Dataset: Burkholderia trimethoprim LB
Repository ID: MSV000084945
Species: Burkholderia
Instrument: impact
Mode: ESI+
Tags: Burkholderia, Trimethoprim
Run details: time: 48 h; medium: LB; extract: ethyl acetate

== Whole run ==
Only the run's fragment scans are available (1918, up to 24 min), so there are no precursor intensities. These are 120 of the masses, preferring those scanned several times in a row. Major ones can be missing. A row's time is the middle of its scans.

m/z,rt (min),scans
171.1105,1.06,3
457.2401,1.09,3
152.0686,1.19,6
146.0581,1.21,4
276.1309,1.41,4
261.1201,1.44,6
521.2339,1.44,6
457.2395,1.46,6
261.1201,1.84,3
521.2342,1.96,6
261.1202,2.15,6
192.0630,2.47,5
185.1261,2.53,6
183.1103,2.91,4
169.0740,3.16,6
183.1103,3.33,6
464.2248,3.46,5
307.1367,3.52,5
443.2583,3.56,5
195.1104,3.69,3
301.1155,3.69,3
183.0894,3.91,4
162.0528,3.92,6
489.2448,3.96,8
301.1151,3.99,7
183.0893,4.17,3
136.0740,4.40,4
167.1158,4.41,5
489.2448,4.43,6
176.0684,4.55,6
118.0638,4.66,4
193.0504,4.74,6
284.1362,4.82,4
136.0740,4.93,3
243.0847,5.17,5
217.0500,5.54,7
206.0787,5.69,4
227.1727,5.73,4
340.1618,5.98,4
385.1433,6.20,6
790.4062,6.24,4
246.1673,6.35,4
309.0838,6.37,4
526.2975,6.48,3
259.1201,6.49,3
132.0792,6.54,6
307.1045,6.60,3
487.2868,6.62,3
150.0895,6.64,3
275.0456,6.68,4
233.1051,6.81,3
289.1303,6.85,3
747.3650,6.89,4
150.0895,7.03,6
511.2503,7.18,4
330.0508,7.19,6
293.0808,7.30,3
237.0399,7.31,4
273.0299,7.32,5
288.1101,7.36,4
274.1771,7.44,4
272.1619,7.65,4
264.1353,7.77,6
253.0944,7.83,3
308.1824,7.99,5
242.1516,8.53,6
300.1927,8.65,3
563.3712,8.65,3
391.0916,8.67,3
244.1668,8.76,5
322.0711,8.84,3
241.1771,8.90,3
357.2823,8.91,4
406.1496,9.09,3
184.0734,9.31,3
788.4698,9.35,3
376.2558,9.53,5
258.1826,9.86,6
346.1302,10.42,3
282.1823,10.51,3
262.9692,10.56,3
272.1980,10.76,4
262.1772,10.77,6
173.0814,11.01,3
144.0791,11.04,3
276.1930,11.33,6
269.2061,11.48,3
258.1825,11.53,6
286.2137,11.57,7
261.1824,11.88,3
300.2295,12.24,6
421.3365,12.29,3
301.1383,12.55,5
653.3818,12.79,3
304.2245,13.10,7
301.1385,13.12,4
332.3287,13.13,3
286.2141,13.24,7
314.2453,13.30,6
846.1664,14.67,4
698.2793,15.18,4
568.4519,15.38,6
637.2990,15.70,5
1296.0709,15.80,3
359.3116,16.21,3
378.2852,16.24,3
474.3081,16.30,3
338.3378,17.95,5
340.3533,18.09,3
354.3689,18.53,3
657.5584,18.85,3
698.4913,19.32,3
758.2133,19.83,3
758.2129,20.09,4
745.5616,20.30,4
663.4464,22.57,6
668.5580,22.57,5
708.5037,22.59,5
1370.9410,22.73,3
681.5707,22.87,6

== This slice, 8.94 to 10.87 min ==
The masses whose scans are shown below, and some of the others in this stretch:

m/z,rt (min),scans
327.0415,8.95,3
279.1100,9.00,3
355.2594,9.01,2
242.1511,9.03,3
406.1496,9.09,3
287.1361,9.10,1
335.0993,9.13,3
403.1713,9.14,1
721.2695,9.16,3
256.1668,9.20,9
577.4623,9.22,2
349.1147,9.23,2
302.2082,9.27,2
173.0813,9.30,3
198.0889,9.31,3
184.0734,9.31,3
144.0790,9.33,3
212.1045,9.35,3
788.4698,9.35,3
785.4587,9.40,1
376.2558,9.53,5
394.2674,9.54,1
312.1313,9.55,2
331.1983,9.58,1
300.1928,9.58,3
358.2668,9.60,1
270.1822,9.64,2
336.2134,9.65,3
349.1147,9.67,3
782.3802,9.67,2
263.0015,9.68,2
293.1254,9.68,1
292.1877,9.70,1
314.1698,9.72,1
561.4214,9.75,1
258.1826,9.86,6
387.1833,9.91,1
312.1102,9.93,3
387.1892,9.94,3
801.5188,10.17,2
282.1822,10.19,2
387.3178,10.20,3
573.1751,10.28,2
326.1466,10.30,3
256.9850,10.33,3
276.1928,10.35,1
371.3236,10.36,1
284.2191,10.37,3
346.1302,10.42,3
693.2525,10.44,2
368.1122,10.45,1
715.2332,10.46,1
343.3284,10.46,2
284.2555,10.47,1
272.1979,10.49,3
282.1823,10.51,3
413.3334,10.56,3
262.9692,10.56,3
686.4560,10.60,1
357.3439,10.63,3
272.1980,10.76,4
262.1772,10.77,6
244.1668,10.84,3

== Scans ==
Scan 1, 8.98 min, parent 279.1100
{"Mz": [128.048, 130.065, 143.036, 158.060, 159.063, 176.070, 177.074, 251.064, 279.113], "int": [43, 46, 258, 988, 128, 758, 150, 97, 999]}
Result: C17H15N2O2+; most likely C17H14N2O2 as [M+H]+. No structure assigned. Estimated probability 0.94.
Fragment ions: 279.113 = C17H15N2O2+ (precursor); 176.070 = C10H10NO2+; 158.060 = C10H8NO+; 143.036 = C9H5NO+•; 130.065 = C9H8N+; 128.048 = C9H6N+

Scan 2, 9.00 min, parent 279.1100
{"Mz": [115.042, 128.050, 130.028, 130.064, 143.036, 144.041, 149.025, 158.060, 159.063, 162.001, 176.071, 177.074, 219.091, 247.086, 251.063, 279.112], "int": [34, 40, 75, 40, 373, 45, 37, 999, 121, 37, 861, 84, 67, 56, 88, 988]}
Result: C17H15N2O2+; most likely C17H14N2O2 as [M+H]+. No structure assigned. Estimated probability 0.94.
Fragment ions: 279.112 = C17H15N2O2+ (precursor); 247.086 = C16H11N2O+ (CH4O lost); 219.091 = C15H11N2+ (C2H4O2 lost); 176.071 = C10H10NO2+; 158.060 = C10H8NO+; 143.036 = C9H5NO+•; 128.050 = C9H6N+

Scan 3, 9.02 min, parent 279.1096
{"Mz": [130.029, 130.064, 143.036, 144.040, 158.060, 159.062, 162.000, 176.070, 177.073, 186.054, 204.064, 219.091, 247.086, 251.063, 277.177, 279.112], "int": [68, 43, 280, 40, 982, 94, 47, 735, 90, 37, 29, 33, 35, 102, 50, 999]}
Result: C17H15N2O2+; most likely C17H14N2O2 as [M+H]+. No structure assigned. Estimated probability 0.94.
Fragment ions: 279.112 = C17H15N2O2+ (precursor); 176.070 = C10H10NO2+; 158.060 = C10H8NO+; 143.036 = C9H5NO+•; 130.064 = C9H8N+

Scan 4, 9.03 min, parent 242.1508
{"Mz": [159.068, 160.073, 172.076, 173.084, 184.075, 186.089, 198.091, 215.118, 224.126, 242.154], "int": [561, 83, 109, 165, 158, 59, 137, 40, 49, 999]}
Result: The ion is C16H20NO+. Estimated probability 1.00. Class: Quinolines and derivatives.
Fragment ions: 242.154 = C16H20NO+ (precursor); 198.091 = C13H12NO+ (C3H8 lost); 184.075 = C12H10NO+ (C4H10 lost); 173.084 = C11H11NO+•; 172.076 = C11H10NO+ (C5H10 lost); 159.068 = C10H9NO+•

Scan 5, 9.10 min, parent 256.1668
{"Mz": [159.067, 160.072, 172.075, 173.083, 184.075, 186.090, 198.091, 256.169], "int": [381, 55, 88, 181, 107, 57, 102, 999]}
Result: The ion is C17H22NO+. Estimated probability 1.00. Class: Quinolines and derivatives.
Fragment ions: 256.169 = C17H22NO+ (precursor); 198.091 = C13H12NO+ (C4H10 lost); 186.090 = C12H12NO+ (C5H10 lost); 184.075 = C12H10NO+ (C5H12 lost); 173.083 = C11H11NO+•; 172.075 = C11H10NO+ (C6H12 lost); 159.067 = C10H9NO+•

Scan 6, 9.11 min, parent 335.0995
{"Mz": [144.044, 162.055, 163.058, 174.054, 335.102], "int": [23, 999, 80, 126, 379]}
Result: C19H15N2O4+; most likely C19H14N2O4 as [M+H]+. No structure assigned. Estimated probability 0.98.
Candidates for C19H14N2O4 [M+H]+, with the chance of each: O=c1[nH]c2ccccc2c(O)c1Cc1c(O)c2ccccc2[nH]c1=O (37%); not listed (63%)
Fragment ions: 335.102 = C19H15N2O4+ (precursor); 174.054 = C10H8NO2+; 162.055 = C9H8NO2+

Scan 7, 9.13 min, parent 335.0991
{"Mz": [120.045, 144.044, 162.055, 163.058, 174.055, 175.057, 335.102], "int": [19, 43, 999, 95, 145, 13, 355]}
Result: C19H15N2O4+; most likely C19H14N2O4 as [M+H]+. No structure assigned. Estimated probability 0.98.
Candidates for C19H14N2O4 [M+H]+, with the chance of each: O=c1[nH]c2ccccc2c(O)c1Cc1c(O)c2ccccc2[nH]c1=O (37%); not listed (63%)
Fragment ions: 335.102 = C19H15N2O4+ (precursor); 174.055 = C10H8NO2+; 162.055 = C9H8NO2+; 144.044 = C9H6NO+

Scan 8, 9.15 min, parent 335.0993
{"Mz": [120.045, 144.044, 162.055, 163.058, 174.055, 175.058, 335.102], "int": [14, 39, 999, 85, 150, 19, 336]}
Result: C19H15N2O4+; most likely C19H14N2O4 as [M+H]+. No structure assigned. Estimated probability 0.98.
Candidates for C19H14N2O4 [M+H]+, with the chance of each: O=c1[nH]c2ccccc2c(O)c1Cc1c(O)c2ccccc2[nH]c1=O (37%); not listed (63%)
Fragment ions: 335.102 = C19H15N2O4+ (precursor); 174.055 = C10H8NO2+; 162.055 = C9H8NO2+

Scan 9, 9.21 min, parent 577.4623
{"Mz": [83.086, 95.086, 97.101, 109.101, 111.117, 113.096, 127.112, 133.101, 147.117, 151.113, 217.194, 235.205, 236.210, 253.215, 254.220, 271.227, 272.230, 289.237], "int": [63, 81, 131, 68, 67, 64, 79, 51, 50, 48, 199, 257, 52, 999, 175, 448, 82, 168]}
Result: The ion is C32H65O8+. Estimated probability 1.00.
Fragment ions: 289.237 = C16H33O4+; 271.227 = C16H31O3+; 253.215 = C16H29O2+; 235.205 = C16H27O+; 217.194 = C16H25+; 147.117 = C11H15+; 133.101 = C10H13+; 127.112 = C8H15O+; 113.096 = C7H13O+; 111.117 = C8H15+; 109.101 = C8H13+; 97.101 = C7H13+; 95.086 = C7H11+; 83.086 = C6H11+

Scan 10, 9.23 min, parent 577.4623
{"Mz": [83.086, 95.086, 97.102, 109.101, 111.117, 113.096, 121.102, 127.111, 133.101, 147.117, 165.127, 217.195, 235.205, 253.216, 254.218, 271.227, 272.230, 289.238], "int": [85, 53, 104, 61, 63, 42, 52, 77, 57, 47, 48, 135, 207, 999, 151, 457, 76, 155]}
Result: The ion is C32H65O8+. Estimated probability 1.00.
Fragment ions: 271.227 = C16H31O3+; 253.216 = C16H29O2+; 235.205 = C16H27O+; 217.195 = C16H25+; 165.127 = C11H17O+; 147.117 = C11H15+; 133.101 = C10H13+; 127.111 = C8H15O+; 121.102 = C9H13+; 113.096 = C7H13O+; 111.117 = C8H15+; 109.101 = C8H13+; 97.102 = C7H13+; 95.086 = C7H11+; 83.086 = C6H11+

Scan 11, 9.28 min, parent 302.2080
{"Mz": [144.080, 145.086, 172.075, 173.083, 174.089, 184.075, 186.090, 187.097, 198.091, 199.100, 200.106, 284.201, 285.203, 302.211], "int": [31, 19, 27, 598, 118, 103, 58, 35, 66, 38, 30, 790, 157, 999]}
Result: C19H28NO2+; most likely C19H27NO2 as [M+H]+. No structure assigned. Estimated probability 1.00. Class: Quinolines and derivatives.
Candidates for C19H27NO2 [M+H]+, with the chance of each: CCCCCCCCCc1c(C)c(O)c2ccccc2[n+]1[O-] (26%); Cc1c(CCCCCCCCCO)[nH]c2ccccc2c1=O (in silico) (4%); not listed (70%)
Fragment ions: 302.211 = C19H28NO2+ (precursor); 284.201 = C19H26NO+ (H2O lost); 186.090 = C12H12NO+; 173.083 = C11H11NO+•

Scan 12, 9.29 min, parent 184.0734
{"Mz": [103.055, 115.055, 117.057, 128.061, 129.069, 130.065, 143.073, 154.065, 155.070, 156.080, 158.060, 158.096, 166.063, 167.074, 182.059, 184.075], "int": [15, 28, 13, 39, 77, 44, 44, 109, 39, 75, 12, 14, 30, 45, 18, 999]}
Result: The ion is C12H10NO+. Estimated probability 1.00.
Fragment ions: 184.075 = C12H10NO+ (precursor); 158.060 = C10H8NO+ (C2H2 lost); 156.080 = C11H10N+ (CO lost); 154.065 = C11H8N+ (CH2O lost); 143.073 = C10H9N+•; 130.065 = C9H8N+ (C3H2O lost); 129.069 = C10H9+ (C2HNO lost); 128.061 = C10H8+•; 117.057 = C8H7N+•; 115.055 = C9H7+ (C3H3NO lost); 103.055 = C8H7+ (C4H3NO lost)

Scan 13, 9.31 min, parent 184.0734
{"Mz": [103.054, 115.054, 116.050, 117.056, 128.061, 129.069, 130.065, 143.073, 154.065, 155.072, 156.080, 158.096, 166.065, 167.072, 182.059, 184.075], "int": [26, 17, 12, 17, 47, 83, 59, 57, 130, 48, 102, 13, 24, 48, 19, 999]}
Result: The ion is C12H10NO+. Estimated probability 1.00.
Fragment ions: 184.075 = C12H10NO+ (precursor); 167.072 = C12H9N+•; 166.065 = C12H8N+ (H2O lost); 156.080 = C11H10N+ (CO lost); 155.072 = C11H9N+•; 154.065 = C11H8N+ (CH2O lost); 143.073 = C10H9N+•; 130.065 = C9H8N+ (C3H2O lost); 129.069 = C10H9+ (C2HNO lost); 128.061 = C10H8+•; 116.050 = C8H6N+ (C4H4O lost); 115.054 = C9H7+ (C3H3NO lost); 103.054 = C8H7+ (C4H3NO lost)

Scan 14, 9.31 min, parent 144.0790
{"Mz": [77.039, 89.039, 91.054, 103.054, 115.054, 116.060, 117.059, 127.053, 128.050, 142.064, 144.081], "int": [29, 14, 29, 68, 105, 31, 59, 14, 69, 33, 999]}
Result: The ion is C10H10N+. Estimated probability 1.00. Class: Indoles and derivatives.
Fragment ions: 144.081 = C10H10N+ (precursor); 128.050 = C9H6N+ (CH4 lost); 127.053 = C10H7+ (NH3 lost); 115.054 = C9H7+ (CH3N lost); 103.054 = C8H7+ (C2H3N lost); 91.054 = C7H7+ (C3H3N lost); 89.039 = C7H5+ (C3H5N lost); 77.039 = C6H5+ (C4H5N lost)

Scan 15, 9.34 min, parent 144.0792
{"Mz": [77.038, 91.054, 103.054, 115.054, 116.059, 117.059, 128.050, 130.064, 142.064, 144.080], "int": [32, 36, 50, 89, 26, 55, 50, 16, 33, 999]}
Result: The ion is C10H10N+. Estimated probability 1.00. Class: Indoles and derivatives.
Fragment ions: 144.080 = C10H10N+ (precursor); 130.064 = C9H8N+ (CH2 lost); 128.050 = C9H6N+ (CH4 lost); 115.054 = C9H7+ (CH3N lost); 103.054 = C8H7+ (C2H3N lost); 91.054 = C7H7+ (C3H3N lost); 77.038 = C6H5+ (C4H5N lost)

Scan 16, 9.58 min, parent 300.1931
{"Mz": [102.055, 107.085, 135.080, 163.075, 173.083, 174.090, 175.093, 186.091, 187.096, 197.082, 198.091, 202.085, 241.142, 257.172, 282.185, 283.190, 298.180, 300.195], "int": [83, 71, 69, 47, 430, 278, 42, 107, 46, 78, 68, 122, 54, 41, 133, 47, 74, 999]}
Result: C19H26NO2+; most likely C19H25NO2 as [M+H]+. No structure assigned. Estimated probability 0.95. Class: Quinolines and derivatives.
Candidates for C19H25NO2 [M+H]+, with the chance of each: CCCCCCC=CCc1c(C)c(O)c2ccccc2[n+]1[O-] (15%); 2-[(E)-1-hydroxynon-2-enyl]-3-methyl-1H-quinolin-4-one, CCCCCCC=CC(O)c1[nH]c2ccccc2c(=O)c1C (6%); CCCCCCC1OC1Cc1[nH]c2ccccc2c(=O)c1C (in silico) (3%); CCCCCCCC(=O)Cc1[nH]c2ccccc2c(=O)c1C (in silico) (3%); not listed (73%)
Fragment ions: 300.195 = C19H26NO2+ (precursor); 282.185 = C19H24NO+ (H2O lost); 202.085 = C12H12NO2+ (C7H14 lost); 198.091 = C13H12NO+; 186.091 = C12H12NO+; 174.090 = C11H12NO+; 173.083 = C11H11NO+•; 163.075 = C10H11O2+; 135.080 = C9H11O+; 107.085 = C8H11+; 102.055 = C4H8NO2+

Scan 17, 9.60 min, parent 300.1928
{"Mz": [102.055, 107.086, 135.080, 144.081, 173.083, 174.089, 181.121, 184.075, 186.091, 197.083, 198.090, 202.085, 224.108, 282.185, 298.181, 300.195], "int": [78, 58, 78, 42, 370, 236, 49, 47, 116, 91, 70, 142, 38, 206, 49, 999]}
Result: C19H26NO2+; most likely C19H25NO2 as [M+H]+. No structure assigned. Estimated probability 0.95. Class: Quinolines and derivatives.
Candidates for C19H25NO2 [M+H]+, with the chance of each: CCCCCCC=CCc1c(C)c(O)c2ccccc2[n+]1[O-] (15%); 2-[(E)-1-hydroxynon-2-enyl]-3-methyl-1H-quinolin-4-one, CCCCCCC=CC(O)c1[nH]c2ccccc2c(=O)c1C (6%); CCCCCCC1OC1Cc1[nH]c2ccccc2c(=O)c1C (in silico) (3%); CCCCCCCC(=O)Cc1[nH]c2ccccc2c(=O)c1C (in silico) (3%); not listed (73%)
Fragment ions: 300.195 = C19H26NO2+ (precursor); 282.185 = C19H24NO+ (H2O lost); 202.085 = C12H12NO2+ (C7H14 lost); 197.083 = C13H11NO+•; 186.091 = C12H12NO+; 184.075 = C12H10NO+; 181.121 = C11H17O2+; 173.083 = C11H11NO+•; 144.081 = C10H10N+; 135.080 = C9H11O+; 107.086 = C8H11+; 102.055 = C4H8NO2+

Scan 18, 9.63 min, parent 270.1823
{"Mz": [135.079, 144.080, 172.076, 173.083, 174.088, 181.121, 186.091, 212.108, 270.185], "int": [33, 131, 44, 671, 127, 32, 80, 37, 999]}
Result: C18H24NO+; most likely C18H23NO as [M+H]+. No structure assigned. Estimated probability 0.97. Class: Quinolines and derivatives.
Fragment ions: 270.185 = C18H24NO+ (precursor); 186.091 = C12H12NO+ (C6H12 lost); 173.083 = C11H11NO+•; 172.076 = C11H10NO+ (C7H14 lost); 144.080 = C10H10N+

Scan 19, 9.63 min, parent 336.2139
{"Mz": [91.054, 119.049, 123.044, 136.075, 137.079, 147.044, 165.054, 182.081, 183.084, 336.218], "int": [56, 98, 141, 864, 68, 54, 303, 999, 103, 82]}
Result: C19H29NO4, seen as [M+H]+. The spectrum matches C10:0 N-Acyl Tyrosine, CCCCCCCCCC(=O)NC(Cc1ccc(O)cc1)C(=O)O (MSI level 2). Isomers are not excluded. Belongs to Organic acids and derivatives > Carboxylic acids and derivatives.
Fragment ions: 336.218 = C19H30NO4+ (precursor); 182.081 = C9H12NO3+; 165.054 = C9H9O3+; 147.044 = C9H7O2+; 136.075 = C8H10NO+ tyrosine immonium; 123.044 = C7H7O2+; 119.049 = C8H7O+; 91.054 = C7H7+ benzyl/tropylium

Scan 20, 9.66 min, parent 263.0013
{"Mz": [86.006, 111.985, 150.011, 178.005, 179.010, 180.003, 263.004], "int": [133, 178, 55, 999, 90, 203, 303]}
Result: C12H8ClN2OS+; most likely C12H7ClN2OS as [M+H]+. No structure assigned. Estimated probability 0.99. Class: Indoles and derivatives.
Fragment ions: 263.004 = C12H8ClN2OS+ (precursor); 178.005 = C9H5ClNO+ (C3H3NS lost); 150.011 = C8H5ClN+; 111.985 = C4H2NOS+; 86.006 = C3H4NS+

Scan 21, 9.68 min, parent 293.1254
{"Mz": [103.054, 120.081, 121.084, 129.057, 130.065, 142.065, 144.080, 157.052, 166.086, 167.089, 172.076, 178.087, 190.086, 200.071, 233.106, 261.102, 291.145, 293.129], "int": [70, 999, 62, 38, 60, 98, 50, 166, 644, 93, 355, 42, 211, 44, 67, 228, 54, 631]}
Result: C18H17N2O2+; most likely C18H16N2O2 as [M+H]+. No structure assigned. Estimated probability 0.96.
Fragment ions: 293.129 = C18H17N2O2+ (precursor); 261.102 = C17H13N2O+ (CH4O lost); 200.071 = C12H10NO2+ (C6H7N lost); 190.086 = C11H12NO2+; 172.076 = C11H10NO+; 166.086 = C9H12NO2+; 157.052 = C10H7NO+•; 144.080 = C10H10N+; 142.065 = C10H8N+; 130.065 = C9H8N+; 120.081 = C8H10N+; 103.054 = C8H7+

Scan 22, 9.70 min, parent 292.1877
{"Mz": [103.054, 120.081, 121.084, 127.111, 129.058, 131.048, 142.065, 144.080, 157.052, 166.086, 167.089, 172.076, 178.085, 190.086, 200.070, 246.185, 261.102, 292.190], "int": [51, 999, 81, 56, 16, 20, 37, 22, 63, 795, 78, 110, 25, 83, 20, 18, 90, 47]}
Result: The ion is C17H26NO3+. Estimated probability 1.00. Class: Carboxylic acids and derivatives.
Fragment ions: 292.190 = C17H26NO3+ (precursor); 190.086 = C11H12NO2+; 166.086 = C9H12NO2+; 127.111 = C8H15O+; 120.081 = C8H10N+; 103.054 = C8H7+

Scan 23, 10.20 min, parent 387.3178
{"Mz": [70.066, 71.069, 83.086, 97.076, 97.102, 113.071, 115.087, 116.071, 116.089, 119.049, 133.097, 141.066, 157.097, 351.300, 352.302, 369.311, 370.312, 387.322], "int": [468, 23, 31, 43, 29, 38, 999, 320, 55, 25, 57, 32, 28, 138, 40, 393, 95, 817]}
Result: The ion is C21H43N2O4+. Estimated probability 1.00. Class: Carboxylic acids and derivatives.
Fragment ions: 387.322 = C21H43N2O4+ (precursor); 369.311 = C21H41N2O3+ (H2O lost); 351.300 = C21H39N2O2+ (2 H2O lost); 133.097 = C5H13N2O2+; 116.071 = C5H10NO2+; 115.087 = C5H11N2O+; 97.076 = C5H9N2+; 70.066 = C4H8N+

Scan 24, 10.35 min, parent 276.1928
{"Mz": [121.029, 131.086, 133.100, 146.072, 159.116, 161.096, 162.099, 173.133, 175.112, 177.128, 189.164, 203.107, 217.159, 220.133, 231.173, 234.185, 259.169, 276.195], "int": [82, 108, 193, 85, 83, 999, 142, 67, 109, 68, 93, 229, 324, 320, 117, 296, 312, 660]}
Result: C17H26NO2+; most likely C17H25NO2 as [M+H]+. No structure assigned. Estimated probability 0.72.
Fragment ions: 276.195 = C17H26NO2+ (precursor); 259.169 = C17H23O2+ (NH3 lost); 234.185 = C15H24NO+ (C2H2O lost); 231.173 = C16H23O+ (CH3NO lost); 220.133 = C13H18NO2+ (C4H8 lost); 217.159 = C15H21O+ (C2H5NO lost); 203.107 = C13H15O2+ (C4H11N lost); 189.164 = C14H21+ (C3H5NO2 lost); 175.112 = C12H15O+; 161.096 = C11H13O+; 159.116 = C12H15+; 133.100 = C10H13+; 131.086 = C10H11+

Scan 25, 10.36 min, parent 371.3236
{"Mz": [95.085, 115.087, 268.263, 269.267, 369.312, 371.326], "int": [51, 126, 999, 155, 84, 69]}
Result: The ion is C21H43N2O3+. Estimated probability 0.92.
Fragment ions: 371.326 = C21H43N2O3+ (precursor); 268.263 = C17H34NO+; 115.087 = C5H11N2O+; 95.085 = C7H11+

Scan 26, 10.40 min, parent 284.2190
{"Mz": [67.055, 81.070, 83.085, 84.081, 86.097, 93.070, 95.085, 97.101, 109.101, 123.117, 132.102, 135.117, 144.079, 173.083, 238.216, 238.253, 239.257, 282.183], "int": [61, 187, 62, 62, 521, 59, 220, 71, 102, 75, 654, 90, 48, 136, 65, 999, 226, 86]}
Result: C16H30NO3+; most likely C16H29NO3 as [M+H]+. No structure assigned. Estimated probability 0.94. Class: Carboxylic acids and derivatives.
Fragment ions: 238.216 = C15H28NO+ (CH2O2 lost); 135.117 = C10H15+; 132.102 = C6H14NO2+; 123.117 = C9H15+; 109.101 = C8H13+; 97.101 = C7H13+; 95.085 = C7H11+; 93.070 = C7H9+; 86.097 = C5H12N+; 84.081 = C5H10N+; 83.085 = C6H11+; 81.070 = C6H9+; 67.055 = C5H7+

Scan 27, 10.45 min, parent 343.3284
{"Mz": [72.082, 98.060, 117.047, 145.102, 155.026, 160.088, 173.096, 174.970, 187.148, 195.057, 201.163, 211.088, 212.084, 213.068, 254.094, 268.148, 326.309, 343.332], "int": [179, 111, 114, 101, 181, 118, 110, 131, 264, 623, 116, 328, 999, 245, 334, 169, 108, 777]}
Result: Low-mass fragments fit 98.060 C5H8NO+.

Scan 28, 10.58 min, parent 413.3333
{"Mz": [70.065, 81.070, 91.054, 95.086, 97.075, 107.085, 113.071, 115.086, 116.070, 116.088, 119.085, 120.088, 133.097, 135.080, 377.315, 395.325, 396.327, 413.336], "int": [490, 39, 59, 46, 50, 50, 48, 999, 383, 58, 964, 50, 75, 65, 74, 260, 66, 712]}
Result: C23H45N2O4+; most likely C23H44N2O4 as [M+H]+. No structure assigned. Estimated probability 0.97. Class: Carboxylic acids and derivatives.
Fragment ions: 413.336 = C23H45N2O4+ (precursor); 395.325 = C23H43N2O3+ (H2O lost); 377.315 = C23H41N2O2+ (2 H2O lost); 135.080 = C9H11O+; 133.097 = C5H13N2O2+; 119.085 = C9H11+; 116.070 = C5H10NO2+; 115.086 = C5H11N2O+; 113.071 = C5H9N2O+; 107.085 = C8H11+; 97.075 = C5H9N2+; 95.086 = C7H11+; 91.054 = C7H7+; 70.065 = C4H8N+

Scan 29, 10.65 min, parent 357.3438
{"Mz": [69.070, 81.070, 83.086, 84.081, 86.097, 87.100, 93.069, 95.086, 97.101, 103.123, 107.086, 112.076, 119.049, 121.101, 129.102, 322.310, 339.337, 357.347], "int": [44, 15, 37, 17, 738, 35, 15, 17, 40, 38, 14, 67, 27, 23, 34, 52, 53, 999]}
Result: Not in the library, but it fragments like 3-hydroxytetradecanoyl cadaverine (CCCCCCCCCCCC(O)CC(=O)NCCCCCN) offset by +28.0313 = +C2H4. (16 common, 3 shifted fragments) So [M+H]+ of C21H44N2O2. Reads as C2H4 more (chain two carbons longer, or two methyls).
Fragment ions: 357.347 = C21H45N2O2+ (precursor); 322.310 = C21H40NO+ (H2O + NH3 lost); 129.102 = C6H13N2O+; 121.101 = C9H13+; 112.076 = C6H10NO+; 107.086 = C8H11+; 103.123 = C5H15N2+; 97.101 = C7H13+; 95.086 = C7H11+; 93.069 = C7H9+; 86.097 = C5H12N+; 84.081 = C5H10N+; 83.086 = C6H11+; 81.070 = C6H9+; 69.070 = C5H9+

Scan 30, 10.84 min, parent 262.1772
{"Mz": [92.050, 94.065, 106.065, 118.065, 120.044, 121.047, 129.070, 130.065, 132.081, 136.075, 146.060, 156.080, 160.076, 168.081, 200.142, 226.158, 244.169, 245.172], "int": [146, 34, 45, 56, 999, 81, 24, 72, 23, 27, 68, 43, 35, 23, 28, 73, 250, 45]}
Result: The ion is C16H24NO2+. Estimated probability 0.99.
Fragment ions: 244.169 = C16H22NO+ (H2O lost); 226.158 = C16H20N+ (2 H2O lost); 146.060 = C9H8NO+; 130.065 = C9H8N+; 120.044 = C7H6NO+; 118.065 = C8H8N+; 106.065 = C7H8N+; 92.050 = C6H6N+

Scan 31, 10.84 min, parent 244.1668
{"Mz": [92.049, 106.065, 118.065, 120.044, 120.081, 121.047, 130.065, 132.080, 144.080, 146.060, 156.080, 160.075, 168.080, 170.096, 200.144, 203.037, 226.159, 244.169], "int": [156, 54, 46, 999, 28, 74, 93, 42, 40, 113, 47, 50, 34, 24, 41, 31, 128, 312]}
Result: The ion is C16H22NO+. Estimated probability 1.00.
Fragment ions: 244.169 = C16H22NO+ (precursor); 226.159 = C16H20N+ (H2O lost); 200.144 = C14H18N+ (C2H4O lost); 160.075 = C10H10NO+ (C6H12 lost); 156.080 = C11H10N+ (C5H12O lost); 146.060 = C9H8NO+ (C7H14 lost); 144.080 = C10H10N+; 132.080 = C9H10N+; 130.065 = C9H8N+; 120.044 = C7H6NO+; 118.065 = C8H8N+; 106.065 = C7H8N+; 92.049 = C6H6N+

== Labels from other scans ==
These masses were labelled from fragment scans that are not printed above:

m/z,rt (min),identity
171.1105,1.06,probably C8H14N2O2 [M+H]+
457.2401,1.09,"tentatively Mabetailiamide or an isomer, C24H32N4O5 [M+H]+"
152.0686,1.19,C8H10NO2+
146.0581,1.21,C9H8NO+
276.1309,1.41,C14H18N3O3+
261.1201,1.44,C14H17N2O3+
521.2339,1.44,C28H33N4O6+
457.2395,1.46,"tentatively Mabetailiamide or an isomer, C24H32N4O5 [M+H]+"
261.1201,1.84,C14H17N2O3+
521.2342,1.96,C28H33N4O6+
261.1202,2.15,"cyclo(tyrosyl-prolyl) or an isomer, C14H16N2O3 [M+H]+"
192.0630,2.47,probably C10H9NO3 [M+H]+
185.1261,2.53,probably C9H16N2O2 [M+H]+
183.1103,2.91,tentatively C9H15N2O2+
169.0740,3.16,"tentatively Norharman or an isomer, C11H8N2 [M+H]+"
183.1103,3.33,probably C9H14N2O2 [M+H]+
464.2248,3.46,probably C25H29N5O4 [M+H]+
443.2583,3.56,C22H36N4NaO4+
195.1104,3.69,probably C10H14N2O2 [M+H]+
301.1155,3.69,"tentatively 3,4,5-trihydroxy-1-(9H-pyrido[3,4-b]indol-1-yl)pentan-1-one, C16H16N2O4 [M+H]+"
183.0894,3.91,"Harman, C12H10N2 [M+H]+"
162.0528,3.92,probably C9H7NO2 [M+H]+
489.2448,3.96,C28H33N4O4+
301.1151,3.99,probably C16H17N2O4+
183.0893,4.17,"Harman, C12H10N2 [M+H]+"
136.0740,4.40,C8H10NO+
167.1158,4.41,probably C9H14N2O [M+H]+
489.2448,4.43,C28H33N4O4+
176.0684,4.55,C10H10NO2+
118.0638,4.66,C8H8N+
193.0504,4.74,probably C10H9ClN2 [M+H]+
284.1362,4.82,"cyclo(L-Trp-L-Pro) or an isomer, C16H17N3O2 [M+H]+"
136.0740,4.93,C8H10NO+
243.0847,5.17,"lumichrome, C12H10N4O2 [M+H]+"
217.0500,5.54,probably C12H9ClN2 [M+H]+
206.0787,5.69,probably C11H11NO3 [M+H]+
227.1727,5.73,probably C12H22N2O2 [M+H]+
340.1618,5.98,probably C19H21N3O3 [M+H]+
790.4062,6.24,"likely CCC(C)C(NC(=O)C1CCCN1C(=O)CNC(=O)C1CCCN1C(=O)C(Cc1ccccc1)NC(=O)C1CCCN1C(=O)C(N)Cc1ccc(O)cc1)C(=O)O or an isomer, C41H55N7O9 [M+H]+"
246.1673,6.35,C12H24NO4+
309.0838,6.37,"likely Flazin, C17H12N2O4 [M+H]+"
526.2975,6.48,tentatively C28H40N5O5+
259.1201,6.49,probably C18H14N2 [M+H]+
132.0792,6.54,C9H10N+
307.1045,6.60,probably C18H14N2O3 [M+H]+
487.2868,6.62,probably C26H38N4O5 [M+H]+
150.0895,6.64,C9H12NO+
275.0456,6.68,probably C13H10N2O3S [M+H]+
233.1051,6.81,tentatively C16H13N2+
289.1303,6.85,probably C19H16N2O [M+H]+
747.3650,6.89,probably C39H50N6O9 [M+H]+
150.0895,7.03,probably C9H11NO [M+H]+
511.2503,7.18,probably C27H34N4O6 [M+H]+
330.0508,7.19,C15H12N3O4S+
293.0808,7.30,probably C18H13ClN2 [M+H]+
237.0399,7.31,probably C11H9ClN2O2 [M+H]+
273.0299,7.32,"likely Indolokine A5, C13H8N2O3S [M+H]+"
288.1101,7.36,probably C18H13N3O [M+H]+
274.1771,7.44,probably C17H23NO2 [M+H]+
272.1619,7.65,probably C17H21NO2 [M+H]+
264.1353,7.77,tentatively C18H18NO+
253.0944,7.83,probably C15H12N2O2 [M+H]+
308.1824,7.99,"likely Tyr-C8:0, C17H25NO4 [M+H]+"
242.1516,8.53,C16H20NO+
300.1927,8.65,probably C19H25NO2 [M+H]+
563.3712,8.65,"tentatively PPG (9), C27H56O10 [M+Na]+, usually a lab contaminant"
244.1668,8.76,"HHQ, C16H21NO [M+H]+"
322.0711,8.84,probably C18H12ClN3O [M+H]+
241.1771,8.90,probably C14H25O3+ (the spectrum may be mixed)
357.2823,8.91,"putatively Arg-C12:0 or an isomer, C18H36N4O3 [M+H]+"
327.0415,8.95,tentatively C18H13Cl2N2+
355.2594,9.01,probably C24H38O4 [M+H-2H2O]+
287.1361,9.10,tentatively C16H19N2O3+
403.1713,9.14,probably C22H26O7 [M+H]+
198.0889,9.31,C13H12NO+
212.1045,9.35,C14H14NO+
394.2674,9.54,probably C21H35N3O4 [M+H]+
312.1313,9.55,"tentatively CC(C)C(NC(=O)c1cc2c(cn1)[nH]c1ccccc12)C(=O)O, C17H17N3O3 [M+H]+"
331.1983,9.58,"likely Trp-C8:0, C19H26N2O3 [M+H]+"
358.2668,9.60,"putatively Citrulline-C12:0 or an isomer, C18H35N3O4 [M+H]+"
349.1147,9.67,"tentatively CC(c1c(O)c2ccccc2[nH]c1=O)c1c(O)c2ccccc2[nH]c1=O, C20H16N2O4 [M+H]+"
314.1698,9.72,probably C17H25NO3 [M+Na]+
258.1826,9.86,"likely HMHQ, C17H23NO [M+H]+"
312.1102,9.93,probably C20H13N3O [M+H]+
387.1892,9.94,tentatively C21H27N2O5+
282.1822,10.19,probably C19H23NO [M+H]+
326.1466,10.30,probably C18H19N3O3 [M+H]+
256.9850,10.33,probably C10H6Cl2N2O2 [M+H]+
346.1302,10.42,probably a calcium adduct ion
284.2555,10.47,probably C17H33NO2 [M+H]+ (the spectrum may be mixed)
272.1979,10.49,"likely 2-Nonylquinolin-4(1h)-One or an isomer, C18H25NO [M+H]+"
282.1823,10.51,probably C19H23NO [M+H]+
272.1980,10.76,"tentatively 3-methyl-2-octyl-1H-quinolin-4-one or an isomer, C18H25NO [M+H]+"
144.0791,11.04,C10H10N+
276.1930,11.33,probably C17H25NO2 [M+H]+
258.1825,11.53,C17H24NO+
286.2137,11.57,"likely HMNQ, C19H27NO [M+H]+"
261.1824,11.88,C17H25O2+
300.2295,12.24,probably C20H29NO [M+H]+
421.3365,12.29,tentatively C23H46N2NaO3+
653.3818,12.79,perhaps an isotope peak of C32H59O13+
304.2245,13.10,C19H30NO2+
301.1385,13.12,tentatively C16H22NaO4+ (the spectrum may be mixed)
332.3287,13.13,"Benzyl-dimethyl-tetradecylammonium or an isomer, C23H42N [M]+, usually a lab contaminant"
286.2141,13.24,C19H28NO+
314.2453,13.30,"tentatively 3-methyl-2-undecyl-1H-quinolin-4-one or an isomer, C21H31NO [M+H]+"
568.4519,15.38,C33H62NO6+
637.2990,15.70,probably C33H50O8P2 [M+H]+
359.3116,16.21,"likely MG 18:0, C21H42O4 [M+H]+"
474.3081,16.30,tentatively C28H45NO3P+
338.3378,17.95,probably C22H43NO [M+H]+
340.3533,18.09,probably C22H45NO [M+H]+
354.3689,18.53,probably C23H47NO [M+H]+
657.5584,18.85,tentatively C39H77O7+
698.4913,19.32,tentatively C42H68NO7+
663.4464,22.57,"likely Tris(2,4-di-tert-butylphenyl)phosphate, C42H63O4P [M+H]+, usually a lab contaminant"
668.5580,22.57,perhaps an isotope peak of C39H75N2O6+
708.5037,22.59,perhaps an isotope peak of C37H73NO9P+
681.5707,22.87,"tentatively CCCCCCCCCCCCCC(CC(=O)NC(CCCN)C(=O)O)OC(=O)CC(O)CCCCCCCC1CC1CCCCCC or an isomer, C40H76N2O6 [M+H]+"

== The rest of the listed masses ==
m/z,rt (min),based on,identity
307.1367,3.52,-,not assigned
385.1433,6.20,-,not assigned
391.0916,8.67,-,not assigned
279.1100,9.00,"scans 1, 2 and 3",probably C17H14N2O2 [M+H]+
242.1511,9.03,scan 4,C16H20NO+
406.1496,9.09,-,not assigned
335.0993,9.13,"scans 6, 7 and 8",probably C19H14N2O4 [M+H]+
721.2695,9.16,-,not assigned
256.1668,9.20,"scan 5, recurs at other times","C17H22NO+ (perhaps background, or a peak's tail)"
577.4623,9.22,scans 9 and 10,C32H65O8+
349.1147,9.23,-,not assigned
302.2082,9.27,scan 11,probably C19H27NO2 [M+H]+
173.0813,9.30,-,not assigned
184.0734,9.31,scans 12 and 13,C12H10NO+
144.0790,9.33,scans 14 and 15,C10H10N+
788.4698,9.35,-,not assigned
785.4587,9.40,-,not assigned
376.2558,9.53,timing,probably [M+H-H2O]+ of the molecule that gives 394.2674 (C21H35N3O4)
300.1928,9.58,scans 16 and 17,probably C19H25NO2 [M+H]+
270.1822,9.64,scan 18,probably C18H23NO [M+H]+
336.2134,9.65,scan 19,"putatively C10:0 N-Acyl Tyrosine, C19H29NO4 [M+H]+"
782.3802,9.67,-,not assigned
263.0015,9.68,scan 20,probably C12H7ClN2OS [M+H]+
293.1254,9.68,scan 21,probably C18H16N2O2 [M+H]+
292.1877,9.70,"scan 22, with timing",probably [M+H]+ of the molecule that gives 314.1698 (C17H25NO3)
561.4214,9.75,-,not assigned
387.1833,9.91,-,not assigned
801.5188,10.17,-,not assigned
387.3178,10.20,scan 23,C21H43N2O4+
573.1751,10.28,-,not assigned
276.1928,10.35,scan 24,probably C17H25NO2 [M+H]+
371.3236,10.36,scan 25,C21H43N2O3+
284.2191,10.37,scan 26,probably C16H29NO3 [M+H]+
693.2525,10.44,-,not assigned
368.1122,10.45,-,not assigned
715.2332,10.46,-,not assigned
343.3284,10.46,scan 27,not assigned
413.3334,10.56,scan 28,probably C23H44N2O4 [M+H]+
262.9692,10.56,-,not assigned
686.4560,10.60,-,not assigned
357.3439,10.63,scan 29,probably C21H44N2O2 [M+H]+
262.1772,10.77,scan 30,C16H24NO2+
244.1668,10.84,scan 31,C16H22NO+
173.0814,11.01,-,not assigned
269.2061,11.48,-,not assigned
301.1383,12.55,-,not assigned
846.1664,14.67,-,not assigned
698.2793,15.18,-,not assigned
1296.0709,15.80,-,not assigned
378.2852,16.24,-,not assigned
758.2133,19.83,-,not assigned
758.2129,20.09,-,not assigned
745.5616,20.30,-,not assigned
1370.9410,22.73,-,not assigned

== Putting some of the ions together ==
- At 9.54 min, 2 masses probably come from one molecule, C21H35N3O4: 394.2674 [M+H]+ and 376.2558 [M+H-H2O]+.
- At 9.72 min, 2 masses probably come from one molecule, C17H25NO3: 314.1698 [M+Na]+ and 292.1877 [M+H]+.